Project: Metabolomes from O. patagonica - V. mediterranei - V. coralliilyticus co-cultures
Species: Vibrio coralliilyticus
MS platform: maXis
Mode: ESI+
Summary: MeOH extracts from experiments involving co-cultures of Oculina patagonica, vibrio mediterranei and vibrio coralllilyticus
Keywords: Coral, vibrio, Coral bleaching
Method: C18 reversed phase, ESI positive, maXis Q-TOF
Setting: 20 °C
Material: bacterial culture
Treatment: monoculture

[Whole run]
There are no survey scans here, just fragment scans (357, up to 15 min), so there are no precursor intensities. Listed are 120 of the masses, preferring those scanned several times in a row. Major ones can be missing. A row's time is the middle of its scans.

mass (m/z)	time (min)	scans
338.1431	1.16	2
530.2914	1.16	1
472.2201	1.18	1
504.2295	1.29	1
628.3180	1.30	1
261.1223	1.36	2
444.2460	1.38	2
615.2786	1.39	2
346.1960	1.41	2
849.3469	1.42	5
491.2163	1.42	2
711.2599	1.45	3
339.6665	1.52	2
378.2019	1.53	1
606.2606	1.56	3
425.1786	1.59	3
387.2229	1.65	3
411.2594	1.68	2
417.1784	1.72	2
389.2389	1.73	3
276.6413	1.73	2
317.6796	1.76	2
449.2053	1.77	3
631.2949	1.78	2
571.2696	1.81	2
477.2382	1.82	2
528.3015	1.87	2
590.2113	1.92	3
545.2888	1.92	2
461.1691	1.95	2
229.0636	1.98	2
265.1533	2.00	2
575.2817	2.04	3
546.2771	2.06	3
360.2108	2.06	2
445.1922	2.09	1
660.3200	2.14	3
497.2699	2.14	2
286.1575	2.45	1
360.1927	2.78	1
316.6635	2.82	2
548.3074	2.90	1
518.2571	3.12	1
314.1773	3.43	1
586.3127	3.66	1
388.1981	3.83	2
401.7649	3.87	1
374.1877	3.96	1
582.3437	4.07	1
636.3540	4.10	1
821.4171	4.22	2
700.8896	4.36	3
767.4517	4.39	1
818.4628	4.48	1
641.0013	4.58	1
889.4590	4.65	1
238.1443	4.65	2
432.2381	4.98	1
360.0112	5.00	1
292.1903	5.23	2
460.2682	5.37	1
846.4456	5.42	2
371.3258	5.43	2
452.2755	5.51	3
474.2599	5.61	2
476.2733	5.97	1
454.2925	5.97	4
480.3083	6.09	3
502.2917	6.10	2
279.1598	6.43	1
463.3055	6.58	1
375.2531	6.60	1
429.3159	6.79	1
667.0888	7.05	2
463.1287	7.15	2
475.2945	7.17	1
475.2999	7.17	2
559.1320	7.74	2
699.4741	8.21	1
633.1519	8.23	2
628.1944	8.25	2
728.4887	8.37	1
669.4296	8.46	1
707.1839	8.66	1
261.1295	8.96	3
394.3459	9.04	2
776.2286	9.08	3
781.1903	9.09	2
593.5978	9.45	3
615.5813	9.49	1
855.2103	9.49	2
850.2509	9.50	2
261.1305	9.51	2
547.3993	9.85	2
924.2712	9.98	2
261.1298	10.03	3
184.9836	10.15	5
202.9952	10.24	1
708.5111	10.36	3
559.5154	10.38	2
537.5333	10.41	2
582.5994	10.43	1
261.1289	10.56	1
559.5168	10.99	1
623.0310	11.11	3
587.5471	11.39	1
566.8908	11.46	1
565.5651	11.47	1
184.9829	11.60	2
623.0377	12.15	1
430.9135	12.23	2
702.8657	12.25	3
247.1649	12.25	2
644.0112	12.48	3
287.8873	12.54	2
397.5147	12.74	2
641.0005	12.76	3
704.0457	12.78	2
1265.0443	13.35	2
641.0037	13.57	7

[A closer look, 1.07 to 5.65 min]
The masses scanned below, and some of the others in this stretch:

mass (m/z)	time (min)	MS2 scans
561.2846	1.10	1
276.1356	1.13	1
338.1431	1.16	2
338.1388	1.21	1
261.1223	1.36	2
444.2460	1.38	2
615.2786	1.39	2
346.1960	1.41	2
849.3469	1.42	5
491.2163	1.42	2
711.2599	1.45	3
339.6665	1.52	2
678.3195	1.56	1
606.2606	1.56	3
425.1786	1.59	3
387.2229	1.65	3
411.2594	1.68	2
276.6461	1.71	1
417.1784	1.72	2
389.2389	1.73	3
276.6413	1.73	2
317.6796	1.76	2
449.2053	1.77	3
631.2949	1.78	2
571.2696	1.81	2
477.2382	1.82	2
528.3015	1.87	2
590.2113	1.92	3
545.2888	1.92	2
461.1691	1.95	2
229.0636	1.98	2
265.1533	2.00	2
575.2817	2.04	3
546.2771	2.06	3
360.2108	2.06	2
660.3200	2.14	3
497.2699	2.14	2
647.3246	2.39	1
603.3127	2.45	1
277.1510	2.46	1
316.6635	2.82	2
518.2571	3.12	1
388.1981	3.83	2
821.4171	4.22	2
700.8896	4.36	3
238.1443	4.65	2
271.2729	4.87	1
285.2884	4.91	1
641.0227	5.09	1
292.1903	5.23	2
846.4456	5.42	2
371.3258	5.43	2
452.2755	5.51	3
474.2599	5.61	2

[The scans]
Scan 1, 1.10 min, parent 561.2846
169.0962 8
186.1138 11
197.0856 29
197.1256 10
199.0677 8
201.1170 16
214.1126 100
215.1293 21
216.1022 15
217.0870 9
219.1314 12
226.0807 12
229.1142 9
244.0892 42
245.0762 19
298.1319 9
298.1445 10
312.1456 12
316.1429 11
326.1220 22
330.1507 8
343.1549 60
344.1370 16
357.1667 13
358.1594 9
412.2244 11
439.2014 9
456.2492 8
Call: Ion C23H41N6O10+, likely [M+H]+ of C23H40N6O10; structure open. Class: Carboxylic acids and derivatives. This scan alone may not settle the call.
Peak formulas, by exact mass: 186.1138: C9H16NO3+ | 197.1256: C5H17N4O4+ | 216.1022: C13H14NO2+ | 217.0870: C13H13O3+ | 229.1142: C5H17N4O6+ | 245.0762: C9H13N2O6+ | 298.1445: C18H20NO3+ | 312.1456: C15H22NO6+ | 330.1507: C10H24N3O9+ | 344.1370: C15H22NO8+ | 357.1667: C16H25N2O7+ | 439.2014: C16H31N4O10+ | 456.2492: C20H34N5O7+
Possible structures for C23H40N6O10 [M+H]+ (probability): CCC(C)C(NC(=O)C(CCC(=O)O)NC(=O)C(CC(N)=O)NC(=O)C(N)C(C)C)C(=O)NC(CO)C(=O)O (in silico): 12% | something else: 88%

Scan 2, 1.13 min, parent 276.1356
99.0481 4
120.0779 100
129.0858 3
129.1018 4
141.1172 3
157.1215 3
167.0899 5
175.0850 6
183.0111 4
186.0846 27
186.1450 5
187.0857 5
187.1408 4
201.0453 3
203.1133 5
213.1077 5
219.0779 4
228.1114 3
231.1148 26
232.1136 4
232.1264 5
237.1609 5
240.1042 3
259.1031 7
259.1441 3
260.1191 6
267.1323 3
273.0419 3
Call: Ion C14H18N3O3+, likely [M+H]+ of C14H17N3O3; structure open. This scan alone may not settle the call.
Peak formulas, by exact mass: 129.1018: C6H13N2O+ | 231.1148: C13H15N2O2+ (CH3NO lost)

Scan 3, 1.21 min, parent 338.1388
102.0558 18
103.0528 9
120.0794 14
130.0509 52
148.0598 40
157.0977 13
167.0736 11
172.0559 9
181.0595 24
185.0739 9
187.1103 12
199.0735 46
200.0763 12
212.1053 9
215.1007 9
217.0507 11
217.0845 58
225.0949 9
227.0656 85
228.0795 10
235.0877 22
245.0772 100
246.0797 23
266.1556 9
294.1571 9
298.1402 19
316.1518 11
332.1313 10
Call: Tentative composition C20H20NO4+. Much of the strong signal is not assigned to this ion.

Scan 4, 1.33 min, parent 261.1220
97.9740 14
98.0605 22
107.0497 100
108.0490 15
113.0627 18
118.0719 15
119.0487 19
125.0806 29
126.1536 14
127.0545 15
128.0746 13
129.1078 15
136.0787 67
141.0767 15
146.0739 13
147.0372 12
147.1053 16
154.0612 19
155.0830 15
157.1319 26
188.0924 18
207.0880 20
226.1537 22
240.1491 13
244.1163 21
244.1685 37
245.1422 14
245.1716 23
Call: Ion formula C14H17N2O3+; adduct and structure open. This scan alone may not settle the call. Much of the strong signal is not assigned to this ion.

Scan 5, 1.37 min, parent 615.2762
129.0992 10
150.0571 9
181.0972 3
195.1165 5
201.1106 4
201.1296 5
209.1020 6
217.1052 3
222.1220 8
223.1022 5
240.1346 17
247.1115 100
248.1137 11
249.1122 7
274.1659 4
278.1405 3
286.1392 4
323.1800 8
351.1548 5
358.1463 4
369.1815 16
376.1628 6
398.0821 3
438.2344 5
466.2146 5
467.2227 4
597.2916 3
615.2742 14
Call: Ion C26H43N6O9S+, likely [M+H]+ of C26H42N6O9S; structure open. Class: Polypeptides. This scan alone may not settle the call.
Peak formulas, by exact mass: 201.1106: C6H13N6O2+ | 240.1346: C11H18N3O3+ | 351.1548: C17H23N2O6+ | 615.2742: C26H43N6O9S+ (precursor)
Possible structures for C26H42N6O9S [M+H]+ (probability): CSCCC(NC(=O)C1CCCN1C(=O)C(CCC(=O)O)NC(=O)C(CCCCN)NC(=O)C1CCC(=O)N1)C(=O)O (in silico): 16% | something else: 84%

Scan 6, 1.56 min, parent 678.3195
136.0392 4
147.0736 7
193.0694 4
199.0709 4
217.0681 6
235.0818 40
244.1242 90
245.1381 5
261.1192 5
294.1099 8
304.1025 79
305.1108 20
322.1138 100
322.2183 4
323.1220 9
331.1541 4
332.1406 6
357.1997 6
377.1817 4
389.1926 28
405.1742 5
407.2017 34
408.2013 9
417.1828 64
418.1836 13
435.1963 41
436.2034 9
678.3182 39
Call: Tentative composition C29H44N9O10+.
Peak formulas, by exact mass: 199.0709: C8H11N2O4+ | 417.1828: C14H25N8O7+ | 678.3182: C29H44N9O10+ (precursor)

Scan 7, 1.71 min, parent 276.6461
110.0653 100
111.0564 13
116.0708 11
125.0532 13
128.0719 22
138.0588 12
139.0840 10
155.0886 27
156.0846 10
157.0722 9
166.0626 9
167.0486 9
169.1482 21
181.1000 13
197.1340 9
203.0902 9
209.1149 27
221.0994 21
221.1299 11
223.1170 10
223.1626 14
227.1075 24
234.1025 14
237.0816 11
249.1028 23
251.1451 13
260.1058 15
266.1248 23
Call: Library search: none. No confident formula.

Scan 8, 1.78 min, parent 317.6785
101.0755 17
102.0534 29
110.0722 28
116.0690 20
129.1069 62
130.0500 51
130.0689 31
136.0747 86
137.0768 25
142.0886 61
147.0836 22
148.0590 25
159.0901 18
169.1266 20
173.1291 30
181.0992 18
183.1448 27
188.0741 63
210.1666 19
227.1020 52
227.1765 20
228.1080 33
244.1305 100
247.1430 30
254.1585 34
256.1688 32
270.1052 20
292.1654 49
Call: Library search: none. No confident formula.

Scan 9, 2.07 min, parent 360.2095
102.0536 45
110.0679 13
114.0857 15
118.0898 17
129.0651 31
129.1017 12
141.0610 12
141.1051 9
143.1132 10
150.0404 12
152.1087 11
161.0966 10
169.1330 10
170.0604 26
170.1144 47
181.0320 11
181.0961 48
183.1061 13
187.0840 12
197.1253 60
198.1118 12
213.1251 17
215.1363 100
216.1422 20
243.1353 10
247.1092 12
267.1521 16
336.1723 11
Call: Tentative composition C16H30N3O6+. This scan alone may not settle the call.

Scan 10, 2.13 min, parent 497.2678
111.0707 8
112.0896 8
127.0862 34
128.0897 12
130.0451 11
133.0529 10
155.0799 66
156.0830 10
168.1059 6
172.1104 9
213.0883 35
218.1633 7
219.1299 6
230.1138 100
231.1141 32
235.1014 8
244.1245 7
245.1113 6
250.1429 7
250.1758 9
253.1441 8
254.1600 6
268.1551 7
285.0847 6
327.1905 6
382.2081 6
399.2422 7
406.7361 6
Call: [M+H]+ of C22H36N6O7; a weak lead is CCC(C)C(NC(=O)C1CCCN1C(=O)CN)C(=O)N1CCCC1C(=O)NC(CC(N)=O)C(=O)O or something close to it. Class: Polypeptides. This scan alone may not settle the call.
Peak formulas, by exact mass: 127.0862: C6H11N2O+ | 230.1138: C9H16N3O4+ | 231.1141: C13H15N2O2+ | 244.1245: C5H18N5O6+ | 250.1429: C14H20NO3+ | 250.1758: C10H24N3O4+ | 382.2081: C17H28N5O5+

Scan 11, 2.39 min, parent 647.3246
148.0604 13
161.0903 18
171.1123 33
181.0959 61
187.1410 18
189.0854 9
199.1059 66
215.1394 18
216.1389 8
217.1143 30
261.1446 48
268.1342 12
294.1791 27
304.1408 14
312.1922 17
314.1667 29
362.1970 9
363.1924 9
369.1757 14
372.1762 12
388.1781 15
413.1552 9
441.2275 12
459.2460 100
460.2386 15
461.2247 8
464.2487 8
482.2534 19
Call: Ion C27H47N6O12+, likely [M+H]+ of C27H46N6O12; structure open. Class: Polypeptides. This scan alone may not settle the call.
Peak formulas, by exact mass: 148.0604: C5H10NO4+ | 171.1123: C8H15N2O2+ | 215.1394: C10H19N2O3+ | 216.1389: C14H18NO+ | 268.1342: C17H18NO2+ | 312.1922: C15H26N3O4+ | 362.1970: C20H28NO5+ | 363.1924: C19H27N2O5+ | 372.1762: C16H26N3O7+

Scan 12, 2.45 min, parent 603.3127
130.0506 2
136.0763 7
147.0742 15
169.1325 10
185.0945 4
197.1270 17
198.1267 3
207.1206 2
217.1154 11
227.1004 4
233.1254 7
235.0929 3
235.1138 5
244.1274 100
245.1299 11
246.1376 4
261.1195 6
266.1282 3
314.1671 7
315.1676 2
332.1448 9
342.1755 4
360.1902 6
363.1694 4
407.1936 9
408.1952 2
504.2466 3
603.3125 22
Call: [M+H]+ of C29H42N6O8; probably CC(C)C(N)C(=O)N1CCCC1C(=O)NC(Cc1ccc(O)cc1)C(=O)N1CCCC1C(=O)NC(CCC(N)=O)C(=O)O or a near isomer. Class: Polypeptides.
Peak formulas, by exact mass: 136.0763: C8H10NO+ | 233.1254: C8H17N4O4+ | 261.1195: C9H17N4O5+ | 332.1448: C13H22N3O7+ | 603.3125: C29H43N6O8+ (precursor)

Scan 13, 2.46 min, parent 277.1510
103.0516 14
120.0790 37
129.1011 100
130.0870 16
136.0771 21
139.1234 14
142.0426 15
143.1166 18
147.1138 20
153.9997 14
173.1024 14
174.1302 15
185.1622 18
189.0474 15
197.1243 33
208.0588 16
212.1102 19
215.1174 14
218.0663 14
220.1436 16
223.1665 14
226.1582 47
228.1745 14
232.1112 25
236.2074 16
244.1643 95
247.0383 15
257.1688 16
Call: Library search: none. No confident formula. By mass alone: 173.1024 C6H13N4O2+, 139.1234 C8H15N2+.

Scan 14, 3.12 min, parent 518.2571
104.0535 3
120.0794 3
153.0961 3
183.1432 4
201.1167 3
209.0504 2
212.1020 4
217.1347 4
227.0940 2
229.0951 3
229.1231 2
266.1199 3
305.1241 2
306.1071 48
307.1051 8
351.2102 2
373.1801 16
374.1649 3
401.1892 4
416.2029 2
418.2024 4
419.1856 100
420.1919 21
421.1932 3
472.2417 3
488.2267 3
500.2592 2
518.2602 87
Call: Ion C23H37N5NaO7+, likely [M+Na]+ of C23H37N5O7; structure open.

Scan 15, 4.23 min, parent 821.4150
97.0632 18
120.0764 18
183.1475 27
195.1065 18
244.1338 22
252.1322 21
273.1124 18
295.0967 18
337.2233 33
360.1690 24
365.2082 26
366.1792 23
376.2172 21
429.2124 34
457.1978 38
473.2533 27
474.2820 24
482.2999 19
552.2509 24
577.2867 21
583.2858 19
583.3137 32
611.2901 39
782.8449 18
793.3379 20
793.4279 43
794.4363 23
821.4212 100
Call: Ion C41H57N8O10+, likely [M+H]+ of C41H56N8O10; structure open. This scan alone may not settle the call.
Peak formulas, by exact mass: 120.0764: C3H10N3O2+ | 244.1338: C15H18NO2+ | 793.4279: C40H57N8O9+ (CO lost) | 821.4212: C41H57N8O10+ (precursor)

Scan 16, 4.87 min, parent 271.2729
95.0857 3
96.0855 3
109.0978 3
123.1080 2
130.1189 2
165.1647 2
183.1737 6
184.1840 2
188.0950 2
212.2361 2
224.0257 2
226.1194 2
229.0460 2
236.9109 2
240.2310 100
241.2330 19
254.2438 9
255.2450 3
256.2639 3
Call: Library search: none. Candidate ion formulas, none certain: C16H35N2O+ 0.73. The first would be C16H34N2O as [M+H]+. If C16H35N2O+: fragment formulas: 240.2310 C15H30NO+, 183.1737 C12H23O+. Losses from the precursor: CH5N to 240.2310.

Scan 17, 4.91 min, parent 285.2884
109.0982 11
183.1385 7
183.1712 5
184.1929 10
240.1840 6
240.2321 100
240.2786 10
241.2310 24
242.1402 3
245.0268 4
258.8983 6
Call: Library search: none. Candidate ion formulas, none certain: C17H37N2O+ 0.09. Losses from the precursor: C2H7N to 240.2321.

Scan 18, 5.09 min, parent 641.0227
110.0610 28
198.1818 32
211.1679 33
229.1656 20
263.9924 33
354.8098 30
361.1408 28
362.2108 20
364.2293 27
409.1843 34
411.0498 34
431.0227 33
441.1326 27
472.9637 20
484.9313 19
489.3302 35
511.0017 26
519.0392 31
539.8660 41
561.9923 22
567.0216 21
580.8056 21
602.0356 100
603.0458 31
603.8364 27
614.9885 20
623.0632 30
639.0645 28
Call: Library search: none. No confident formula. Losses from the precursor: C2H2O3 to 567.0216. By mass alone: 110.0610 C6H8NO+.

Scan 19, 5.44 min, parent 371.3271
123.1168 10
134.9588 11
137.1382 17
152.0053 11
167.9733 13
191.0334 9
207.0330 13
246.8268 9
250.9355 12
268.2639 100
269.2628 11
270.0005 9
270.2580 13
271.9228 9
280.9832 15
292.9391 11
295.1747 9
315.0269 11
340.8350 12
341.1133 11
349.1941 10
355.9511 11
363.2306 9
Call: Tentative composition C21H43N2O3+. Much of the strong signal is not assigned to this ion.

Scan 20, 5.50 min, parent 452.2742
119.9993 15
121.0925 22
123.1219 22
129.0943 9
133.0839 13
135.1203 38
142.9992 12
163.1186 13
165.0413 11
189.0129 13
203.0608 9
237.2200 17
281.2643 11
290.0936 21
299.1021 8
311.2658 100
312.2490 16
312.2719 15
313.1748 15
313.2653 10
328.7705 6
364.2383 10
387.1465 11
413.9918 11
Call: Ion formula C21H43NO7P+; adduct and structure open. This scan alone may not settle the call.

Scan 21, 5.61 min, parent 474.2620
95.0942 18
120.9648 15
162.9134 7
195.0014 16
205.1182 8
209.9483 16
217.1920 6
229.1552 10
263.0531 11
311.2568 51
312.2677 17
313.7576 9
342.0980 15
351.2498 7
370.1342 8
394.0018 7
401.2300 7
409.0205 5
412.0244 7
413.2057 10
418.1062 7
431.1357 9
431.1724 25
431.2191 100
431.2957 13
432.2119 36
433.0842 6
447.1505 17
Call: Ion C21H42NNaO7P+, likely [M+Na]+ of C21H42NO7P; structure open. Class: Glycerophospholipids. This scan alone may not settle the call.
Peak formulas, by exact mass: 351.2498: C19H36NaO4+ | 413.2057: C19H35NaO6P+ (C2H7NO lost) | 431.2191: C19H37NaO7P+ (C2H5N lost) | 432.2119: C18H36NNaO7P+ (C3H6 lost)

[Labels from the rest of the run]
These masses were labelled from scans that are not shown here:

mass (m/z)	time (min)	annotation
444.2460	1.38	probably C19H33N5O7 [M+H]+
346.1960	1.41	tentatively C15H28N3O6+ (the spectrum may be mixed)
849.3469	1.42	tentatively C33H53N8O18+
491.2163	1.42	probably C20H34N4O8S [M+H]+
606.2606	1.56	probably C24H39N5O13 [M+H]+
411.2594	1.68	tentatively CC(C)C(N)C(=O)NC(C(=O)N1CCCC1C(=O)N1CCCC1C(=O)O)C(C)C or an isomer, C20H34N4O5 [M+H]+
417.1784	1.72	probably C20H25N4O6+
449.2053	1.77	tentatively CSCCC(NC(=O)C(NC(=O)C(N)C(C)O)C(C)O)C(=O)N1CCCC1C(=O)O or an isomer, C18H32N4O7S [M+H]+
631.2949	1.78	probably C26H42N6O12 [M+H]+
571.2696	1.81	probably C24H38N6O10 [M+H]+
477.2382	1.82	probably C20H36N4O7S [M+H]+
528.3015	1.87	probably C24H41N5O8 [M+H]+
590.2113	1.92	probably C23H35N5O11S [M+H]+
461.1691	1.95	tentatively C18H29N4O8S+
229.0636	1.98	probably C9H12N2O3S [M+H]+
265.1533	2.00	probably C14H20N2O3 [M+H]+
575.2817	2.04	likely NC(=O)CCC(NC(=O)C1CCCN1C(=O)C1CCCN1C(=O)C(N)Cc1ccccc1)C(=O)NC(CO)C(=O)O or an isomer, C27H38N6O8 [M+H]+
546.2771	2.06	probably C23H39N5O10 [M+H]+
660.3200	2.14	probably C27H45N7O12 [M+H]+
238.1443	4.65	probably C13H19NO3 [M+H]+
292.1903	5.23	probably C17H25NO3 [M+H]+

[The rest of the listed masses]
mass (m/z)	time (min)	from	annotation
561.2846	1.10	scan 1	probably C23H40N6O10 [M+H]+
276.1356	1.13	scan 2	probably C14H17N3O3 [M+H]+
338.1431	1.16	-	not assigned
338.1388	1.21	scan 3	tentatively C20H20NO4+ (the spectrum may be mixed)
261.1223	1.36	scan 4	probably C14H17N2O3+ (the spectrum may be mixed)
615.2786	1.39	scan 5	probably C26H42N6O9S [M+H]+
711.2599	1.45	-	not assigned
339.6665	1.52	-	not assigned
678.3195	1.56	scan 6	tentatively C29H44N9O10+
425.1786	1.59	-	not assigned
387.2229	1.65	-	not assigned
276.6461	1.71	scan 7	not assigned
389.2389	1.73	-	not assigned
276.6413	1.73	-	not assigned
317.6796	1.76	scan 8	not assigned
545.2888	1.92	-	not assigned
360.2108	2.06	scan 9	tentatively C16H30N3O6+
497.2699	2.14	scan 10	tentatively CCC(C)C(NC(=O)C1CCCN1C(=O)CN)C(=O)N1CCCC1C(=O)NC(CC(N)=O)C(=O)O or an isomer, C22H36N6O7 [M+H]+
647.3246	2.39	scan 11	probably C27H46N6O12 [M+H]+
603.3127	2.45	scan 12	likely CC(C)C(N)C(=O)N1CCCC1C(=O)NC(Cc1ccc(O)cc1)C(=O)N1CCCC1C(=O)NC(CCC(N)=O)C(=O)O or an isomer, C29H42N6O8 [M+H]+
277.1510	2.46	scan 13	not assigned
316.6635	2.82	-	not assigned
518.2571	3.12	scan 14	probably C23H37N5O7 [M+Na]+
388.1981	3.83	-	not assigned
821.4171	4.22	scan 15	probably C41H56N8O10 [M+H]+
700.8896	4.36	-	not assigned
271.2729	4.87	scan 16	not assigned
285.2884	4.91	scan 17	not assigned
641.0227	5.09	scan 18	not assigned
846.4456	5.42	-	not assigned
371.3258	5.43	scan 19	tentatively C21H43N2O3+ (the spectrum may be mixed)
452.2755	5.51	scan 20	probably C21H43NO7P+
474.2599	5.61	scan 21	probably C21H42NO7P [M+Na]+